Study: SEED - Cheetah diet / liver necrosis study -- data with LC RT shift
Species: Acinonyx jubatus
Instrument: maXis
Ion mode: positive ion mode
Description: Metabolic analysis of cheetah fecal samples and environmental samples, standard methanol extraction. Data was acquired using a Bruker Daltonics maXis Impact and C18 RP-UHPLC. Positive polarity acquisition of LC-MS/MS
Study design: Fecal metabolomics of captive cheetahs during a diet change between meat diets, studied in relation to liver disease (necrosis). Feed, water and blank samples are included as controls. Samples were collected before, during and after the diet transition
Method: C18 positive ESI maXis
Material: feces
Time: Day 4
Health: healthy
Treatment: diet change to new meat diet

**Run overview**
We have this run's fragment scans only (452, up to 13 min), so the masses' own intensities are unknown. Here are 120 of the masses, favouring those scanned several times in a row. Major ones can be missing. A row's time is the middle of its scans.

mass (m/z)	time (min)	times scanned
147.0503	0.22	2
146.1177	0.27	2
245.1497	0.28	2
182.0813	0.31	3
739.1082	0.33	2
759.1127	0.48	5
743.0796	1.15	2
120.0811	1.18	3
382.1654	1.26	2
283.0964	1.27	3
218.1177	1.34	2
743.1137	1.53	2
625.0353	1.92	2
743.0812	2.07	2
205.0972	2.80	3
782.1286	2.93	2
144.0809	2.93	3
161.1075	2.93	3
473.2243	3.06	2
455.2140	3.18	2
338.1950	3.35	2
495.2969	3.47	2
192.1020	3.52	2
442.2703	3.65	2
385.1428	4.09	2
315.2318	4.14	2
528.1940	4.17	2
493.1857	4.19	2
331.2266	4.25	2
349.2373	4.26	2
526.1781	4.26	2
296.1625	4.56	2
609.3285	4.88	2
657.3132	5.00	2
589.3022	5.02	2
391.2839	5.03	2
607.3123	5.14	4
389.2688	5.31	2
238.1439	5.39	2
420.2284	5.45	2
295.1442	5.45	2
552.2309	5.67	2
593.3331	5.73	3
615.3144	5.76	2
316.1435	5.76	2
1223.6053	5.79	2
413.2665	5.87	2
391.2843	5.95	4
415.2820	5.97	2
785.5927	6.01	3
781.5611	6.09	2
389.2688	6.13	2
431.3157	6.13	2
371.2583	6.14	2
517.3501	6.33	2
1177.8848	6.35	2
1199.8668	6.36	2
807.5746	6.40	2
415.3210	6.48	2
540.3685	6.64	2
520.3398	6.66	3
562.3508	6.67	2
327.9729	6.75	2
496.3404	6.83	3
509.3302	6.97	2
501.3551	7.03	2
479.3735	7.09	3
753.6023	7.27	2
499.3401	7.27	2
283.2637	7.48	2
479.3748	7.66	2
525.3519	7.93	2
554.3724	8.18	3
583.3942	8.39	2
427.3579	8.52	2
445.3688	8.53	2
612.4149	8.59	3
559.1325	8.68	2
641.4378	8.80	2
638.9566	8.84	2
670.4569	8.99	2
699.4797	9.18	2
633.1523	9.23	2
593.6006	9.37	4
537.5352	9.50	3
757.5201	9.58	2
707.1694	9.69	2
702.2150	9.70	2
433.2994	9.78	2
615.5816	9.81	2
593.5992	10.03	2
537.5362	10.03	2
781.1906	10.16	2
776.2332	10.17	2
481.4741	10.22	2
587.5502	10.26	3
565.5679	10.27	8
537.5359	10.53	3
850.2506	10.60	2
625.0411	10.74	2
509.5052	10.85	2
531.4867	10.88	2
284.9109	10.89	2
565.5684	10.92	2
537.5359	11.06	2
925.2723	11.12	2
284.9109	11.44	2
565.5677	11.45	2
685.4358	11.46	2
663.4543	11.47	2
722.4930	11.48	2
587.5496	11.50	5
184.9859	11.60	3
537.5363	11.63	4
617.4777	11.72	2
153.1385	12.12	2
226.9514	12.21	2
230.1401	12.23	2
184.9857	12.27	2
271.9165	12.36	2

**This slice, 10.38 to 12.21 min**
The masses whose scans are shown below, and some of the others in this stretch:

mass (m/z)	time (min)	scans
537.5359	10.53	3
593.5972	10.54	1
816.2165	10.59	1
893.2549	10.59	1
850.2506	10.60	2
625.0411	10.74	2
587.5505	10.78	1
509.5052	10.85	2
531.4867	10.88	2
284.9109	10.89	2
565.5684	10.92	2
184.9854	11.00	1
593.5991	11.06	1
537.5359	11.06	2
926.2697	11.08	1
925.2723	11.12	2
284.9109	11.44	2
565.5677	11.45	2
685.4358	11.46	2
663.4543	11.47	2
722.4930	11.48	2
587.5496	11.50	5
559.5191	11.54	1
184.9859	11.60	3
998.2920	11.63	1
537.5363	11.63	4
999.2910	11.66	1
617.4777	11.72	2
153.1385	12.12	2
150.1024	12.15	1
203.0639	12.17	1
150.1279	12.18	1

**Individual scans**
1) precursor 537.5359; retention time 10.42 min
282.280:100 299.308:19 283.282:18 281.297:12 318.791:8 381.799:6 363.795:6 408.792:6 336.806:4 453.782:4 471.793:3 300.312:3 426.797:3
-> Tentatively N-[2-(hexadecanoylamino)ethyl]hexadecanamide, CCCCCCCCCCCCCCCC(=O)NCCNC(=O)CCCCCCCCCCCCCCC or a related isomer (C34H68N2O2, [M+H]+). Estimated probability 0.65.
Fragment ions:
- m/z 282.280 C18H36NO+

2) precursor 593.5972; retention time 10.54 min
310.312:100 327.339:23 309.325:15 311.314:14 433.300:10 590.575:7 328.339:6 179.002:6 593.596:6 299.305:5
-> Ion formula C38H77N2O2+; adduct and structure open.

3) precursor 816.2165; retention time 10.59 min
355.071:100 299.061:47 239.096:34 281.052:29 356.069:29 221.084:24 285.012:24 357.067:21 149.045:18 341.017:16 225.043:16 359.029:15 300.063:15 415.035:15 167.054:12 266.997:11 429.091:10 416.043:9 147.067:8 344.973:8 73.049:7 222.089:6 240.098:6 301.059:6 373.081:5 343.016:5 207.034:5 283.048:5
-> Small ions: 149.045 C5H9O5+, 147.067 C7H7N4+.

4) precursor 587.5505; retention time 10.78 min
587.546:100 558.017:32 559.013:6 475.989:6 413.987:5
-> Tentative composition C36H72N2NaO2+. This ion alone may not settle the call.

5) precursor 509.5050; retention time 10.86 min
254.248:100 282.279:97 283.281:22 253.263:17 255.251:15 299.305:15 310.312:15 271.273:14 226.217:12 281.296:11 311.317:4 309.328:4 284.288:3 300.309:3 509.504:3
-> Tentatively N-[2-(tetradecanoylamino)ethyl]hexadecanamide, CCCCCCCCCCCCCCCC(=O)NCCNC(=O)CCCCCCCCCCCCC or a related isomer (C32H64N2O2, [M+H]+). Estimated probability 0.50. Class: Fatty Acyls.
Fragment ions:
- m/z 226.217 C14H28NO+
- m/z 254.248 C16H32NO+
- m/z 281.296 C18H37N2+
- m/z 282.279 C18H36NO+
- m/z 299.305 C18H39N2O+
- m/z 310.312 C20H40NO+
- m/z 509.504 C32H65N2O2+ precursor

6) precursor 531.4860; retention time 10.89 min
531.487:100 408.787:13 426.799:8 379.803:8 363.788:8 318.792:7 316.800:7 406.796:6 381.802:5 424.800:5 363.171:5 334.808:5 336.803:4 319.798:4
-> Elutes with scan 5, and the two masses fit one molecule, C32H64N2O2, as [M+H]+ there and [M+Na]+ here. So this ion is probably C32H64N2NaO2+.

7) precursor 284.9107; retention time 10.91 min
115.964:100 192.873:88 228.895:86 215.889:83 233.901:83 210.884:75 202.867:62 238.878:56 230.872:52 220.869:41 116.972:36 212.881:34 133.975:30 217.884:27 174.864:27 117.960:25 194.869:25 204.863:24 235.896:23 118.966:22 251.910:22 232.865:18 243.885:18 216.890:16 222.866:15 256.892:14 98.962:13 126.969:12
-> Likely inorganic or metal-containing ion. Estimated probability 0.80.

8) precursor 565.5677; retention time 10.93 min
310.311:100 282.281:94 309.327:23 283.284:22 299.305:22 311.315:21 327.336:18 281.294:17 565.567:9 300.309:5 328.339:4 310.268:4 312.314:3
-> Likely N-[2-(hexadecanoylamino)ethyl]octadecanamide, CCCCCCCCCCCCCCCCCC(=O)NCCNC(=O)CCCCCCCCCCCCCCC or a close isomer (C36H72N2O2, [M+H]+). Estimated probability 0.73. Class: Fatty Acyls.
Fragment ions:
- m/z 282.281 C18H36NO+
- m/z 299.305 C18H39N2O+
- m/z 309.327 C20H41N2+
- m/z 310.311 C20H40NO+
- m/z 565.567 C36H73N2O2+ precursor

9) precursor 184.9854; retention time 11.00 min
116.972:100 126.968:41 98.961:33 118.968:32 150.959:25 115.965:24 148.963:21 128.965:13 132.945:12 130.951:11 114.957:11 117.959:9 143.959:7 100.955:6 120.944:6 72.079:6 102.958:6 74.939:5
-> Likely inorganic or metal-containing ion. Estimated probability 0.80.

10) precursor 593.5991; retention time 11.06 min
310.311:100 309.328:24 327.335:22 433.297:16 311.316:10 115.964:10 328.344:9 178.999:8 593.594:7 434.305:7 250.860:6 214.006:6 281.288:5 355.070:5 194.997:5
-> Tentative composition C38H77N2O2+. The call may need more than this one scan. Estimated probability 0.57.
Structure candidates for C38H76N2O2 [M+H]+, most likely first:
- CCCCCCCCCCCCCCCCCC(=O)NCCNC(=O)CCCCCCCCCCCCCCCCC (0.35)
- something else (0.65)
Fragment ions:
- m/z 310.311 C20H40NO+
- m/z 593.594 C38H77N2O2+ precursor

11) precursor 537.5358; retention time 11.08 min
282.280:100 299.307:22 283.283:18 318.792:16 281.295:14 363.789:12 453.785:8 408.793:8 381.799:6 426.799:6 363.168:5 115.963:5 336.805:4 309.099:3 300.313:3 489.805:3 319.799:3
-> Tentatively N-[2-(hexadecanoylamino)ethyl]hexadecanamide, CCCCCCCCCCCCCCCC(=O)NCCNC(=O)CCCCCCCCCCCCCCC or a related isomer (C34H68N2O2, [M+H]+). Estimated probability 0.65. Class: Fatty Acyls.
Fragment ions:
- m/z 281.295 C18H37N2+
- m/z 282.280 C18H36NO+

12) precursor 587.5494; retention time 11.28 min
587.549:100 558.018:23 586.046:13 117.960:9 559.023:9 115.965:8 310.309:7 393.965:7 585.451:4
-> Likely inorganic or metal-containing ion. A better scan would help confirm this. Estimated probability 0.77.

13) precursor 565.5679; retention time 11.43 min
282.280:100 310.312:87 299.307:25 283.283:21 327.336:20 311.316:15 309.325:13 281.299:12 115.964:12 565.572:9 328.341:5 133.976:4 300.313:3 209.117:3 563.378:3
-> Likely N-[2-(hexadecanoylamino)ethyl]octadecanamide, CCCCCCCCCCCCCCCCCC(=O)NCCNC(=O)CCCCCCCCCCCCCCC or a close isomer (C36H72N2O2, [M+H]+). Estimated probability 0.73.
Fragment ions:
- m/z 282.280 C18H36NO+
- m/z 299.307 C18H39N2O+
- m/z 310.312 C20H40NO+
- m/z 565.572 C36H73N2O2+ precursor

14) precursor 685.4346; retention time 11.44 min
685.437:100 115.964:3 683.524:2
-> [M+Na]+ of C42H63O4P; best candidate, uncertain: Tris(2,4-di-tert-butylphenyl)phosphate, CC(C)(C)c1ccc(OP(=O)(Oc2ccc(C(C)(C)C)cc2C(C)(C)C)Oc2ccc(C(C)(C)C)cc2C(C)(C)C)c(C(C)(C)C)c1. A better scan would help confirm this. Estimated probability 0.63.
Structure candidates for C42H63O4P [M+Na]+, most likely first:
- Tris(2,4-di-tert-butylphenyl)phosphate, CC(C)(C)c1ccc(OP(=O)(Oc2ccc(C(C)(C)C)cc2C(C)(C)C)Oc2ccc(C(C)(C)C)cc2C(C)(C)C)c(C(C)(C)C)c1 (0.63)
- something else (0.37)

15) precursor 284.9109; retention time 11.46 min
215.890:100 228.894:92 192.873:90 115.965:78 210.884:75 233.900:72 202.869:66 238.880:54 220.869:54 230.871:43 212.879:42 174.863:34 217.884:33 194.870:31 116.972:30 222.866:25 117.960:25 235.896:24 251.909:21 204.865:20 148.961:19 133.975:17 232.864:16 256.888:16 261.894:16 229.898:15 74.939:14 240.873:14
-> Likely inorganic or metal-containing ion. Estimated probability 0.80.

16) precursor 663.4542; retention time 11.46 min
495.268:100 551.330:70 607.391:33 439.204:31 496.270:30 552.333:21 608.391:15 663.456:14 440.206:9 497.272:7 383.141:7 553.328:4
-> Comes out with scan 14, and together they fit one molecule, C42H63O4P, as [M+Na]+ there and [M+H]+ here. Tris(2,4-di-tert-butylphenyl)phosphate, C42H63O4P, [M+H]+, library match (level 2). SMILES CC(C)(C)c1ccc(OP(=O)(Oc2ccc(C(C)(C)C)cc2C(C)(C)C)Oc2ccc(C(C)(C)C)cc2C(C)(C)C)c(C(C)(C)C)c1 Isomers are not excluded.
Fragment ions:
- m/z 383.141 C22H24O4P+
- m/z 439.204 C26H32O4P+
- m/z 551.330 C34H48O4P+
- m/z 607.391 C38H56O4P+ (loss of C4H8)
- m/z 663.456 C42H64O4P+ precursor

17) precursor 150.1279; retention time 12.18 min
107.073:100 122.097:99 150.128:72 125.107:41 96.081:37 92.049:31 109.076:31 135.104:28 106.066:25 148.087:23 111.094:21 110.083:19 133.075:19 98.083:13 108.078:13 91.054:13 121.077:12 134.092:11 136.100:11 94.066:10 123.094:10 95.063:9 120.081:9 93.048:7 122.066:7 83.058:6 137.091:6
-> Ion formula C10H16N+; adduct and structure open. Estimated probability 1.00.
Fragment ions:
- m/z 91.054 C7H7+ (loss of C3H9N)
- m/z 92.049 C6H6N+ (loss of C4H10)
- m/z 94.066 C6H8N+ (loss of C4H8)
- m/z 96.081 C6H10N+ (loss of C4H6)
- m/z 106.066 C7H8N+ (loss of C3H8)
- m/z 107.073 C7H9N+•
- m/z 120.081 C8H10N+ (loss of C2H6)
- m/z 122.097 C8H12N+ (loss of C2H4)
- m/z 135.104 C9H13N+•
- m/z 150.128 C10H16N+ precursor

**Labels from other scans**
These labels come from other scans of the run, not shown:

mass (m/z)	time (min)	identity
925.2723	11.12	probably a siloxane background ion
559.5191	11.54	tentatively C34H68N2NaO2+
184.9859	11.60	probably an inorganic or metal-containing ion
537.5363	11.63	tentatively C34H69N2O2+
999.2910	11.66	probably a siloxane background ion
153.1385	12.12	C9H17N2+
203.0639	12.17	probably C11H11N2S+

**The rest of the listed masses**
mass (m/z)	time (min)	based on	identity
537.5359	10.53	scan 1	tentatively N-[2-(hexadecanoylamino)ethyl]hexadecanamide or an isomer, C34H68N2O2 [M+H]+, usually a lab contaminant
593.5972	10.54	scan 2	probably C38H77N2O2+
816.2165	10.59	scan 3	unlabelled
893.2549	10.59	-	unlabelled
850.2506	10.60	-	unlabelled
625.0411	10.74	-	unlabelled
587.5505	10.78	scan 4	tentatively C36H72N2NaO2+
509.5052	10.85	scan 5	tentatively N-[2-(tetradecanoylamino)ethyl]hexadecanamide or an isomer, C32H64N2O2 [M+H]+, usually a lab contaminant
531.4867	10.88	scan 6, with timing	probably [M+Na]+ of the molecule that gives 509.5052 (C32H64N2O2), usually a lab contaminant
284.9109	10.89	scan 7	probably an inorganic or metal-containing ion
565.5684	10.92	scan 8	likely N-[2-(hexadecanoylamino)ethyl]octadecanamide or an isomer, C36H72N2O2 [M+H]+, usually a lab contaminant
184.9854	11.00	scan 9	probably an inorganic or metal-containing ion
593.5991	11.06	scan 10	tentatively C38H77N2O2+
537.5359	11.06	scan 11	tentatively N-[2-(hexadecanoylamino)ethyl]hexadecanamide or an isomer, C34H68N2O2 [M+H]+, usually a lab contaminant
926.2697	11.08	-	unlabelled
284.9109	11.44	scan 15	probably an inorganic or metal-containing ion
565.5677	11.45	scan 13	likely N-[2-(hexadecanoylamino)ethyl]octadecanamide or an isomer, C36H72N2O2 [M+H]+, usually a lab contaminant
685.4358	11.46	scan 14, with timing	probably [M+Na]+ of the molecule that gives 663.4543 (putatively Tris(2,4-di-tert-butylphenyl)phosphate), usually a lab contaminant
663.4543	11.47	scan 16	putatively Tris(2,4-di-tert-butylphenyl)phosphate, C42H63O4P [M+H]+, usually a lab contaminant
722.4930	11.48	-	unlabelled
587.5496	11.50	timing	probably [M+Na]+ of the molecule that gives 565.5677 (likely N-[2-(hexadecanoylamino)ethyl]octadecanamide or an isomer), usually a lab contaminant
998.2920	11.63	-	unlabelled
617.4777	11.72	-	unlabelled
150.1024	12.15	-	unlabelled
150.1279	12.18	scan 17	C10H16N+

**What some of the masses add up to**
- At 10.85 min, 2 masses probably come from one molecule, tentatively N-[2-(tetradecanoylamino)ethyl]hexadecanamide or an isomer (C32H64N2O2), usually a lab contaminant: 509.5052 [M+H]+ and 531.4867 [M+Na]+.
- At 11.45 min, 2 masses probably come from one molecule, likely N-[2-(hexadecanoylamino)ethyl]octadecanamide or an isomer (C36H72N2O2), usually a lab contaminant: 565.5677 [M+H]+ and 587.5496 [M+Na]+.
- At 11.47 min, 2 masses probably come from one molecule, putatively Tris(2,4-di-tert-butylphenyl)phosphate (C42H63O4P), usually a lab contaminant: 663.4543 [M+H]+ and 685.4358 [M+Na]+.